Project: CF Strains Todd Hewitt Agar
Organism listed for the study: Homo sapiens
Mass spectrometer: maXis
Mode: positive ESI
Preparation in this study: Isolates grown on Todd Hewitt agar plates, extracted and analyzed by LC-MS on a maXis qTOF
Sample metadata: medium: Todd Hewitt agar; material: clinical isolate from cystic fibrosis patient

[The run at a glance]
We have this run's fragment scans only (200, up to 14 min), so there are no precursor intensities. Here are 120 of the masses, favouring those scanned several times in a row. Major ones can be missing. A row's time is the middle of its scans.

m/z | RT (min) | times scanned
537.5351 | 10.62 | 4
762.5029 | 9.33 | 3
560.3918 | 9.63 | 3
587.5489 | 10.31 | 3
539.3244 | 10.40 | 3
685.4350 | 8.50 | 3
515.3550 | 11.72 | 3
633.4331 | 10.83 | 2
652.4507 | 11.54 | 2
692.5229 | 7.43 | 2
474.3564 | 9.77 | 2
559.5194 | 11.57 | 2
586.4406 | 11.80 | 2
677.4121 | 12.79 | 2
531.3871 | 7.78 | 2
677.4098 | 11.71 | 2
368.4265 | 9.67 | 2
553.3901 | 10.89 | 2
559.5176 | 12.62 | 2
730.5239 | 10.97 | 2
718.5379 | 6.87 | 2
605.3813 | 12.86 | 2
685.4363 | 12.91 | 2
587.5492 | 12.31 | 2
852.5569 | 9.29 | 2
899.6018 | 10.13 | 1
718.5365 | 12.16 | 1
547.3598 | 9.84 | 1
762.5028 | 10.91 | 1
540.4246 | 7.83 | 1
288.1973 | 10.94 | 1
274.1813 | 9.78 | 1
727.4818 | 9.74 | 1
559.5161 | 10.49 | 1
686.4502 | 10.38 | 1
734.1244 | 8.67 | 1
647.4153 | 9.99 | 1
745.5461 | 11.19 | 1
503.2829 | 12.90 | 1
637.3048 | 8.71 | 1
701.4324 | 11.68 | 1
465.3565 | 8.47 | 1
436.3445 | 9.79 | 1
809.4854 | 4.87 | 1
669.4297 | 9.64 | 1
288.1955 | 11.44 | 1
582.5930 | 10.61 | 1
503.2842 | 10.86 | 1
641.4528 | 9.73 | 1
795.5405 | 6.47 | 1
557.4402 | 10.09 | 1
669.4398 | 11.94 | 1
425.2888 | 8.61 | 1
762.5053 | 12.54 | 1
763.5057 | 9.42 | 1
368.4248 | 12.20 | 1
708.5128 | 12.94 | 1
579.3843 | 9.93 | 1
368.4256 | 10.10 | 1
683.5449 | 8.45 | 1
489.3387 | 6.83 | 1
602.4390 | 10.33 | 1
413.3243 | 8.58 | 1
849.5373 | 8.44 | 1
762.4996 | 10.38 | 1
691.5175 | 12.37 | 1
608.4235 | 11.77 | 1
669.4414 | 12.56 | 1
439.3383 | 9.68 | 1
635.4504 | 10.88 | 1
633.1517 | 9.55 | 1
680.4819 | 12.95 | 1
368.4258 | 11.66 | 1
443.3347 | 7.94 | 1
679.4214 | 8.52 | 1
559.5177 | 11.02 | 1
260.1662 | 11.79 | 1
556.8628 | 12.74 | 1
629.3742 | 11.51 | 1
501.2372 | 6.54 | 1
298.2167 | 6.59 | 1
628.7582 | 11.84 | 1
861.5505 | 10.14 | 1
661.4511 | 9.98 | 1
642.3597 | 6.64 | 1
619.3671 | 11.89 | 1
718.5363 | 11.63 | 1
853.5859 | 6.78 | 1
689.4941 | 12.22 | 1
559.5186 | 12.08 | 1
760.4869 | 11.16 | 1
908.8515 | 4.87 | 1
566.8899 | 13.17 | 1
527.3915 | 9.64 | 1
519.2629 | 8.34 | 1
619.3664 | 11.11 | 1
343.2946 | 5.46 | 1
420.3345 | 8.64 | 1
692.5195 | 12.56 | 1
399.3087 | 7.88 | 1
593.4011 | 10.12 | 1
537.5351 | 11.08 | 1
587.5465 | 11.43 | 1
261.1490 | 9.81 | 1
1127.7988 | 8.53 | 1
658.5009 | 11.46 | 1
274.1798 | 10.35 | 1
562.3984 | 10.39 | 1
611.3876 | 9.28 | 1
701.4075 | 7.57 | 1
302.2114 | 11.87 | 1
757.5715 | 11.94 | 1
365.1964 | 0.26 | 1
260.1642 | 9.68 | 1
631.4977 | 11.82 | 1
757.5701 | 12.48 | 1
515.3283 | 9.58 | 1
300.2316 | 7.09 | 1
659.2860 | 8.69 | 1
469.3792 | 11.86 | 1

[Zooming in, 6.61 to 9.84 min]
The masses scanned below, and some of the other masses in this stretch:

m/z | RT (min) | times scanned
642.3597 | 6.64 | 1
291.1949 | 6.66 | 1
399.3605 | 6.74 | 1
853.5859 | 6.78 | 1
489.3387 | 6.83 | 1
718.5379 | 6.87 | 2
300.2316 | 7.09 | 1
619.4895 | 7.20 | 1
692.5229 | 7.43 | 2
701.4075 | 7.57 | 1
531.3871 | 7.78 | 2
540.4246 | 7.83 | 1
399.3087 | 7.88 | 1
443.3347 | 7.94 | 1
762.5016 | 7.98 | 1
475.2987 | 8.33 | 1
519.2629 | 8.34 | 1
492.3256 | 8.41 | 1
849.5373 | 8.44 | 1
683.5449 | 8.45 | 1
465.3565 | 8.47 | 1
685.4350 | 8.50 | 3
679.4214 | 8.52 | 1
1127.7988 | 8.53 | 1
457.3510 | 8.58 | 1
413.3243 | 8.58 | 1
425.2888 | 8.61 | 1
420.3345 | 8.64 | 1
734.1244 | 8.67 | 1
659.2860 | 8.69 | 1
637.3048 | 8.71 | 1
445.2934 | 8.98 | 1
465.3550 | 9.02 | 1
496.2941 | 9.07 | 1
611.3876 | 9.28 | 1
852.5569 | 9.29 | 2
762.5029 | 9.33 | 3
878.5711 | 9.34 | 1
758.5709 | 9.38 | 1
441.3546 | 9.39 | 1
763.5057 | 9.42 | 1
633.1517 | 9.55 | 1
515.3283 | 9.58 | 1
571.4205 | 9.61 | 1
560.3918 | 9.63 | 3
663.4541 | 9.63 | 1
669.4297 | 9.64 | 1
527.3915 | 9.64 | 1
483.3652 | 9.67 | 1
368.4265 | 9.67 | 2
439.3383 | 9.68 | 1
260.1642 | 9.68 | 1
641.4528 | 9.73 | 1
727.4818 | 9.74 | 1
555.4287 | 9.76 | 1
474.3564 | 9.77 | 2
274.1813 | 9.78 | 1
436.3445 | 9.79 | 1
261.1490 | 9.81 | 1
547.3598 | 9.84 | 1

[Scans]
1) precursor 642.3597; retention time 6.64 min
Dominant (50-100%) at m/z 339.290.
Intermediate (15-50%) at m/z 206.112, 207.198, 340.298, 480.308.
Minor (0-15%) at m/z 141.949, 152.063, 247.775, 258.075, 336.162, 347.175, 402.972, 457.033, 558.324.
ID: Neutral losses: C6H10O5 to 480.308. No formula scored well. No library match.

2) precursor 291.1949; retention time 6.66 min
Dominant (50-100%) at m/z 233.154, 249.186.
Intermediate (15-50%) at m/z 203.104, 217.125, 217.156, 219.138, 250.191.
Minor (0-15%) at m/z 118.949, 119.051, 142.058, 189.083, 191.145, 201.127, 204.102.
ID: Ion formula probably C18H27O3+.

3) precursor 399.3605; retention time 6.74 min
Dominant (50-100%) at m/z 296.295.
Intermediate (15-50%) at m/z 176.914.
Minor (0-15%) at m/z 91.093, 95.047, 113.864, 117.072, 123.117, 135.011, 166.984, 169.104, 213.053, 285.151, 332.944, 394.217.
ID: Ion formula C23H47N2O3+; adduct and structure open. This scan alone may not settle the call. Much of the strong signal is not assigned to this ion.

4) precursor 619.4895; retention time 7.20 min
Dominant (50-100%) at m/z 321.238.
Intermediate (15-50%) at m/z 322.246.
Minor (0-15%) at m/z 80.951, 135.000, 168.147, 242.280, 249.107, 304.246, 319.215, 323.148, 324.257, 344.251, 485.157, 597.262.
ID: Ion formula probably C36H68NaO6+. This scan alone may not settle the call.
Fragment ions:
249.107 C12H18NaO4+
321.238 C18H34NaO3+

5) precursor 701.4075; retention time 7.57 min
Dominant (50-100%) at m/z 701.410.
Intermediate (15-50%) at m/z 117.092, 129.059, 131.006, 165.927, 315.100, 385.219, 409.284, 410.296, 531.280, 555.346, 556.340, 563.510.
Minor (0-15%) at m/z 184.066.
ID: Ion formula probably C34H62NaO13+. This scan alone may not settle the call.

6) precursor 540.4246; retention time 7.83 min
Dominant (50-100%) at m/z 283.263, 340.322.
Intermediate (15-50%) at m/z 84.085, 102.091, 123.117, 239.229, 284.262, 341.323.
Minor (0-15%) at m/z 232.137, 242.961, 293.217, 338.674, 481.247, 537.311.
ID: Ion formula probably C31H58NO6+.
Fragment ions:
102.091 C5H12NO+
123.117 C9H15+
283.263 C18H35O2+
340.322 C21H42NO2+

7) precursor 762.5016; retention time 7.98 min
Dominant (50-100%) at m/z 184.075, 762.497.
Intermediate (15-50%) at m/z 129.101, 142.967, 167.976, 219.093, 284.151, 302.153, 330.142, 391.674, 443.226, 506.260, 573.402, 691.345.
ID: Ion formula probably C41H74NNaO8P+. Another ion of the same compound would help confirm this.
Fragment ions:
184.075 C12H10NO+
506.260 C25H42NNaO6P+
762.497 precursor

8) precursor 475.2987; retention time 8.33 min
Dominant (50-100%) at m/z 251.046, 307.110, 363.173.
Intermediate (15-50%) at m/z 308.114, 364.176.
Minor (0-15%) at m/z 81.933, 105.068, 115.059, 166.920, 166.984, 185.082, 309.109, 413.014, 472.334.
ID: Tentatively bis(2,4-ditert-butylphenyl) hydrogen phosphate, CC(C)(C)c1ccc(OP(=O)(O)Oc2ccc(C(C)(C)C)cc2C(C)(C)C)c(C(C)(C)C)c1 (C28H43O4P, [M+H]+). Likely class: Organic phosphoric acids and derivatives.
Ranked candidates for C28H43O4P [M+H]+:
bis(2,4-ditert-butylphenyl) hydrogen phosphate, CC(C)(C)c1ccc(OP(=O)(O)Oc2ccc(C(C)(C)C)cc2C(C)(C)C)c(C(C)(C)C)c1: 0.64
other: 0.36
Fragment ions:
251.046 C12H12O4P+
307.110 C16H20O4P+
363.173 C20H28O4P+

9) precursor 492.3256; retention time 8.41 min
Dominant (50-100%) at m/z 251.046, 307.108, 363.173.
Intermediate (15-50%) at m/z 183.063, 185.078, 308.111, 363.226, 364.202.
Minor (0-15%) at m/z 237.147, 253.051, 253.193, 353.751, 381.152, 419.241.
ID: Comes out with scan 8, and the two masses fit one molecule, C28H43O4P, as [M+H]+ there and [M+NH4]+ here. That would make the ion C28H47NO4P+.

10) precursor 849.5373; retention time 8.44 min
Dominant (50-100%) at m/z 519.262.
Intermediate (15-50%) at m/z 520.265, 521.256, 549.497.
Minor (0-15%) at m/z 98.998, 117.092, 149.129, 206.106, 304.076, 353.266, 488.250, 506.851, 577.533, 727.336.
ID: Low-mass fragments fit 117.092 C6H13O2+. No formula scored well. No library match.

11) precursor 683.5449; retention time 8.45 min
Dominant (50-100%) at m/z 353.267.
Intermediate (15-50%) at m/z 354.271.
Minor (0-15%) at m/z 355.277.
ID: Ion formula C38H76NaO8+; adduct and structure open. This scan alone may not settle the call.

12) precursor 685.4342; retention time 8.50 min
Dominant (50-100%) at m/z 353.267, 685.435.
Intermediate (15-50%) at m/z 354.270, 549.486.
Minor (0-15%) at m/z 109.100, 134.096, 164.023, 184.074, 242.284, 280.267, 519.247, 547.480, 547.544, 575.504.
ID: Ion formula probably C42H63NaO4P+. Another ion of the same compound would help confirm this.

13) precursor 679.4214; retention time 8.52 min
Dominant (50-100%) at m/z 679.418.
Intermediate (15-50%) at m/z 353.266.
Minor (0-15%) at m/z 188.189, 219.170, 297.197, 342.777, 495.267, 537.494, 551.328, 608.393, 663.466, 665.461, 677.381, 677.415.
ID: Ion formula probably C39H60NaO8+. Another ion of the same compound would help confirm this.

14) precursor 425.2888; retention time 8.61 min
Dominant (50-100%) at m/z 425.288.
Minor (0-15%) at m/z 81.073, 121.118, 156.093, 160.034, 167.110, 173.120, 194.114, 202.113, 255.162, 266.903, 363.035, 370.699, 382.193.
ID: Ion formula probably C22H42NaO6+. This scan alone may not settle the call.

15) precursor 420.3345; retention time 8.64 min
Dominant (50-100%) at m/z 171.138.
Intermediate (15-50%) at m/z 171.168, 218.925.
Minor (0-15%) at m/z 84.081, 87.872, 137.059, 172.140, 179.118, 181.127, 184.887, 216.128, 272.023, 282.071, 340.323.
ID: [M+NH4]+ of C22H42O6; a weak lead is Triethylene glycol bis(2-ethylhexanoate), CCCCC(CC)C(=O)OCCOCCOCCOC(=O)C(CC)CCCC or something close to it. This scan alone may not settle the call.
Fragment ions:
137.059 C8H9O2+
171.138 C10H19O2+
340.323 C21H42NO2+ loss of CH4O4

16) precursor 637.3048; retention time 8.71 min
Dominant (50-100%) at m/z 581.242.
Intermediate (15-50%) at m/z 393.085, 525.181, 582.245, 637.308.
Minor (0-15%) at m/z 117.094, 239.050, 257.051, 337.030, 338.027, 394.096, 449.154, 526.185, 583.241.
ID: Ion formula probably C23H46N6NaO13+. This scan alone may not settle the call.

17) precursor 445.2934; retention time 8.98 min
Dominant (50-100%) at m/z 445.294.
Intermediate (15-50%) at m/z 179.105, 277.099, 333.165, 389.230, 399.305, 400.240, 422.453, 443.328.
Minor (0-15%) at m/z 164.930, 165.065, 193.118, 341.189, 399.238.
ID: Ion formula probably C25H42NaO5+. Another ion of the same compound would help confirm this.

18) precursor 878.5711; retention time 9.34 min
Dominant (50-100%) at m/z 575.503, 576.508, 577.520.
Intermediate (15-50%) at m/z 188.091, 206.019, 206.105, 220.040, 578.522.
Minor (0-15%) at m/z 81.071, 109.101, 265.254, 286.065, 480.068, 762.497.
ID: Ion formula probably C45H85NO13P+.
Fragment ions:
109.101 C8H13+
188.091 C8H14NO4+
265.254 C18H33O+
575.503 C37H67O4+
576.508 C33H71NO4P+
577.520 C37H69O4+

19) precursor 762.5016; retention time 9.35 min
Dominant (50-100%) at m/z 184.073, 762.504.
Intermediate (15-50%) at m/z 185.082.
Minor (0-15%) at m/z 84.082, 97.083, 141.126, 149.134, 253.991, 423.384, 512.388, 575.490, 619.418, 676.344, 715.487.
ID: Ion C43H73NO8P+, likely [M+H]+ of C43H72NO8P; structure open. This scan alone may not settle the call.
Fragment ions:
141.126 C9H17O+
184.073 C5H15NO4P+
185.082 C9H13O4+
512.388 C29H55NO4P+
762.504 precursor

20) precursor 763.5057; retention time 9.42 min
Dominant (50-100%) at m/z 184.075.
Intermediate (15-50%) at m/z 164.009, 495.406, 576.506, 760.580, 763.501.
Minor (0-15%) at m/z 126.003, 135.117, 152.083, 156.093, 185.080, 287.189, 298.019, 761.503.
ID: Low-mass fragments fit 135.117 C10H15+. No formula scored well. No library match.

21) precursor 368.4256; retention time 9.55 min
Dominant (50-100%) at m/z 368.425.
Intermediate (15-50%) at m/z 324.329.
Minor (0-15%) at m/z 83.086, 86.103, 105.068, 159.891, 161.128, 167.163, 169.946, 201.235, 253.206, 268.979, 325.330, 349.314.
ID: Ion formula probably C25H54N+. This scan alone may not settle the call.

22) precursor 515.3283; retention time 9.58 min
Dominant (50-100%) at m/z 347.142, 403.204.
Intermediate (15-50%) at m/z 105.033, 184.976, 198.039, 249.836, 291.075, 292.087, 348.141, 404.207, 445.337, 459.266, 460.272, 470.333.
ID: Ion formula probably C31H48O4P+.

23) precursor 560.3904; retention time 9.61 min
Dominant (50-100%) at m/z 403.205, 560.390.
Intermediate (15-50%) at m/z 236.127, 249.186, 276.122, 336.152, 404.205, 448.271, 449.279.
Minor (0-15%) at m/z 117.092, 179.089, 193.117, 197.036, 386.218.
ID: Ion formula probably C31H55NNaO6+. This scan alone may not settle the call.

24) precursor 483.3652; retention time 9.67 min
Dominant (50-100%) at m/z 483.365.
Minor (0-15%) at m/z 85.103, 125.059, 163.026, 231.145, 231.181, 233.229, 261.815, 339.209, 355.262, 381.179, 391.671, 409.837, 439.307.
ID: Ion formula probably C26H52NaO6+. Another ion of the same compound would help confirm this.

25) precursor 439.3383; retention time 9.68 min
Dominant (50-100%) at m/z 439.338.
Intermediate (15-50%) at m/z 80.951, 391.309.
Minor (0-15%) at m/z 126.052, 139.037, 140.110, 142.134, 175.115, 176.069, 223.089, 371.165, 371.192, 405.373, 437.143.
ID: Ion formula probably C24H48NaO5+. Another ion of the same compound would help confirm this.

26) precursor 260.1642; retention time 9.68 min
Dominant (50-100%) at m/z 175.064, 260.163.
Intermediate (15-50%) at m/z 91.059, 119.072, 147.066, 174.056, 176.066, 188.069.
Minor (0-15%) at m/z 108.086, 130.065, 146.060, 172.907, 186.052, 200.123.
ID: [M+H]+ of C16H21NO2; a weak lead is 2-heptyl-3-hydroxy-4(1H)-Quinolone, CCCCCCCc1nc2ccccc2c(O)c1O or something close to it. Likely class: Quinolines and derivatives.
Ranked candidates for C16H21NO2 [M+H]+:
2-heptyl-3-hydroxy-4(1H)-Quinolone, CCCCCCCc1nc2ccccc2c(O)c1O: 0.43
other: 0.57
Fragment ions:
130.065 C9H8N+
146.060 C9H8NO+
188.069 C11H10NO2+ loss of C5H12
260.163 precursor

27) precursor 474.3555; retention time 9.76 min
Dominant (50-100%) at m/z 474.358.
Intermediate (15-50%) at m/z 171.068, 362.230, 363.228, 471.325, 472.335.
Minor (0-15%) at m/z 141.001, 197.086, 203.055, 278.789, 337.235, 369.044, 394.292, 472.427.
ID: Ion formula probably C29H48NO4+. This scan alone may not settle the call.

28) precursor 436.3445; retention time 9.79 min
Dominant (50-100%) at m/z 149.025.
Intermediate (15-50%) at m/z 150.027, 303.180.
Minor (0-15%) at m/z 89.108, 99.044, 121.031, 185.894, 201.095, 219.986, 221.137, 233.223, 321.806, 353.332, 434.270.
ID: Ion formula probably C26H46NO4+. This scan alone may not settle the call.

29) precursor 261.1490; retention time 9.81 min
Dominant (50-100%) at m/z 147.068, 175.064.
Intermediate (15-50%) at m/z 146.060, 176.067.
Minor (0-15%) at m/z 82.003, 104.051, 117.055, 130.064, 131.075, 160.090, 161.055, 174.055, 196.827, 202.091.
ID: Ion formula probably C16H21O3+. This scan alone may not settle the call. Much of the strong signal is not assigned to this ion.

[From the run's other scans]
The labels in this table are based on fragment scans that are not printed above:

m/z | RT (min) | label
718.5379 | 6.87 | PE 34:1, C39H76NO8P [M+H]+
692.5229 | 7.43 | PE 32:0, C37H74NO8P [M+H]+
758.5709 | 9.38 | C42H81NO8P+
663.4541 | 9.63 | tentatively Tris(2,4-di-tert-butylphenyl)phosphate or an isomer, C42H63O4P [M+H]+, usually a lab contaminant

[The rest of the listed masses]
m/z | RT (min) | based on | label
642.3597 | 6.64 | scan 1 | unknown
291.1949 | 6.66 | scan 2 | tentatively C18H27O3+
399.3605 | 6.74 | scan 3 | probably C23H47N2O3+ (the spectrum may be mixed)
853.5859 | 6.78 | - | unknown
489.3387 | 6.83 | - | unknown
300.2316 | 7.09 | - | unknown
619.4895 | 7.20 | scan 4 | tentatively C36H68NaO6+
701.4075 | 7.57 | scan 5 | tentatively C34H62NaO13+
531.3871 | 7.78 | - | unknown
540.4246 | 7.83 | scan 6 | tentatively C31H58NO6+
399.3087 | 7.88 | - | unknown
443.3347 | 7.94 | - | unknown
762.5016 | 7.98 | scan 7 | tentatively C41H74NNaO8P+
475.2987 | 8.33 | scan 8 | tentatively bis(2,4-ditert-butylphenyl) hydrogen phosphate, C28H43O4P [M+H]+, usually a lab contaminant
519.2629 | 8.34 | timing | probably [M+2Na-H]+ of the molecule that gives 475.2987 (C28H43O4P), usually a lab contaminant
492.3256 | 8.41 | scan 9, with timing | probably [M+NH4]+ of the molecule that gives 475.2987 (C28H43O4P), usually a lab contaminant
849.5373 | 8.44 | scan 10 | unknown
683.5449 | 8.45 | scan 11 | probably C38H76NaO8+
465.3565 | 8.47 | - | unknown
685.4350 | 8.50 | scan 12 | tentatively C42H63NaO4P+
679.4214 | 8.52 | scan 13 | tentatively C39H60NaO8+
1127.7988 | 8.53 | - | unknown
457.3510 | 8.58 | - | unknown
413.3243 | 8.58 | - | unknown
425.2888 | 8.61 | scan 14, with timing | probably [M+Na]+ of the molecule that gives 420.3345 (tentatively Triethylene glycol bis(2-ethylhexanoate) or an isomer), usually a lab contaminant
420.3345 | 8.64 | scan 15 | tentatively Triethylene glycol bis(2-ethylhexanoate) or an isomer, C22H42O6 [M+NH4]+, usually a lab contaminant
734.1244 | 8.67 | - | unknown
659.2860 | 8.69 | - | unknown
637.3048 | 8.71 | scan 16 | tentatively C23H46N6NaO13+
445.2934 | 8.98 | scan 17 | tentatively C25H42NaO5+
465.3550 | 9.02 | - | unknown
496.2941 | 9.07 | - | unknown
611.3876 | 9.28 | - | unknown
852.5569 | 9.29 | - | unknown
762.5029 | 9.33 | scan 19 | probably C43H72NO8P [M+H]+
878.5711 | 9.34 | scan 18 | tentatively C45H85NO13P+
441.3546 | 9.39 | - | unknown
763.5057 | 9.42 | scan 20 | unknown
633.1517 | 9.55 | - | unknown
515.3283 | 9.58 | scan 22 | tentatively C31H48O4P+
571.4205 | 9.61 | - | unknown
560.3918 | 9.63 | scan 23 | tentatively C31H55NNaO6+
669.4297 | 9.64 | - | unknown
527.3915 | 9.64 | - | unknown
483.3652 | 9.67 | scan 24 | tentatively C26H52NaO6+
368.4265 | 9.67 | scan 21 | tentatively C25H54N+
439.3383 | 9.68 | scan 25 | tentatively C24H48NaO5+
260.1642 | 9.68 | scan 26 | tentatively 2-heptyl-3-hydroxy-4(1H)-Quinolone or an isomer, C16H21NO2 [M+H]+
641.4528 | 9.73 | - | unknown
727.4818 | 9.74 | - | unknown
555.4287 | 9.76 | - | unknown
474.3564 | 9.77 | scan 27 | tentatively C29H48NO4+
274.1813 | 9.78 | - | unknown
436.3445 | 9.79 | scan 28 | tentatively C26H46NO4+
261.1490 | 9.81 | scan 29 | tentatively C16H21O3+ (the spectrum may be mixed)
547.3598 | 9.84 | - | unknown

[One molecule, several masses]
- At 8.33 min, 3 masses probably come from one molecule, tentatively bis(2,4-ditert-butylphenyl) hydrogen phosphate (C28H43O4P), usually a lab contaminant: 475.2987 [M+H]+, 492.3256 [M+NH4]+ and 519.2629 [M+2Na-H]+.
- At 8.64 min, 2 masses probably come from one molecule, tentatively Triethylene glycol bis(2-ethylhexanoate) or an isomer (C22H42O6), usually a lab contaminant: 420.3345 [M+NH4]+ and 425.2888 [M+Na]+.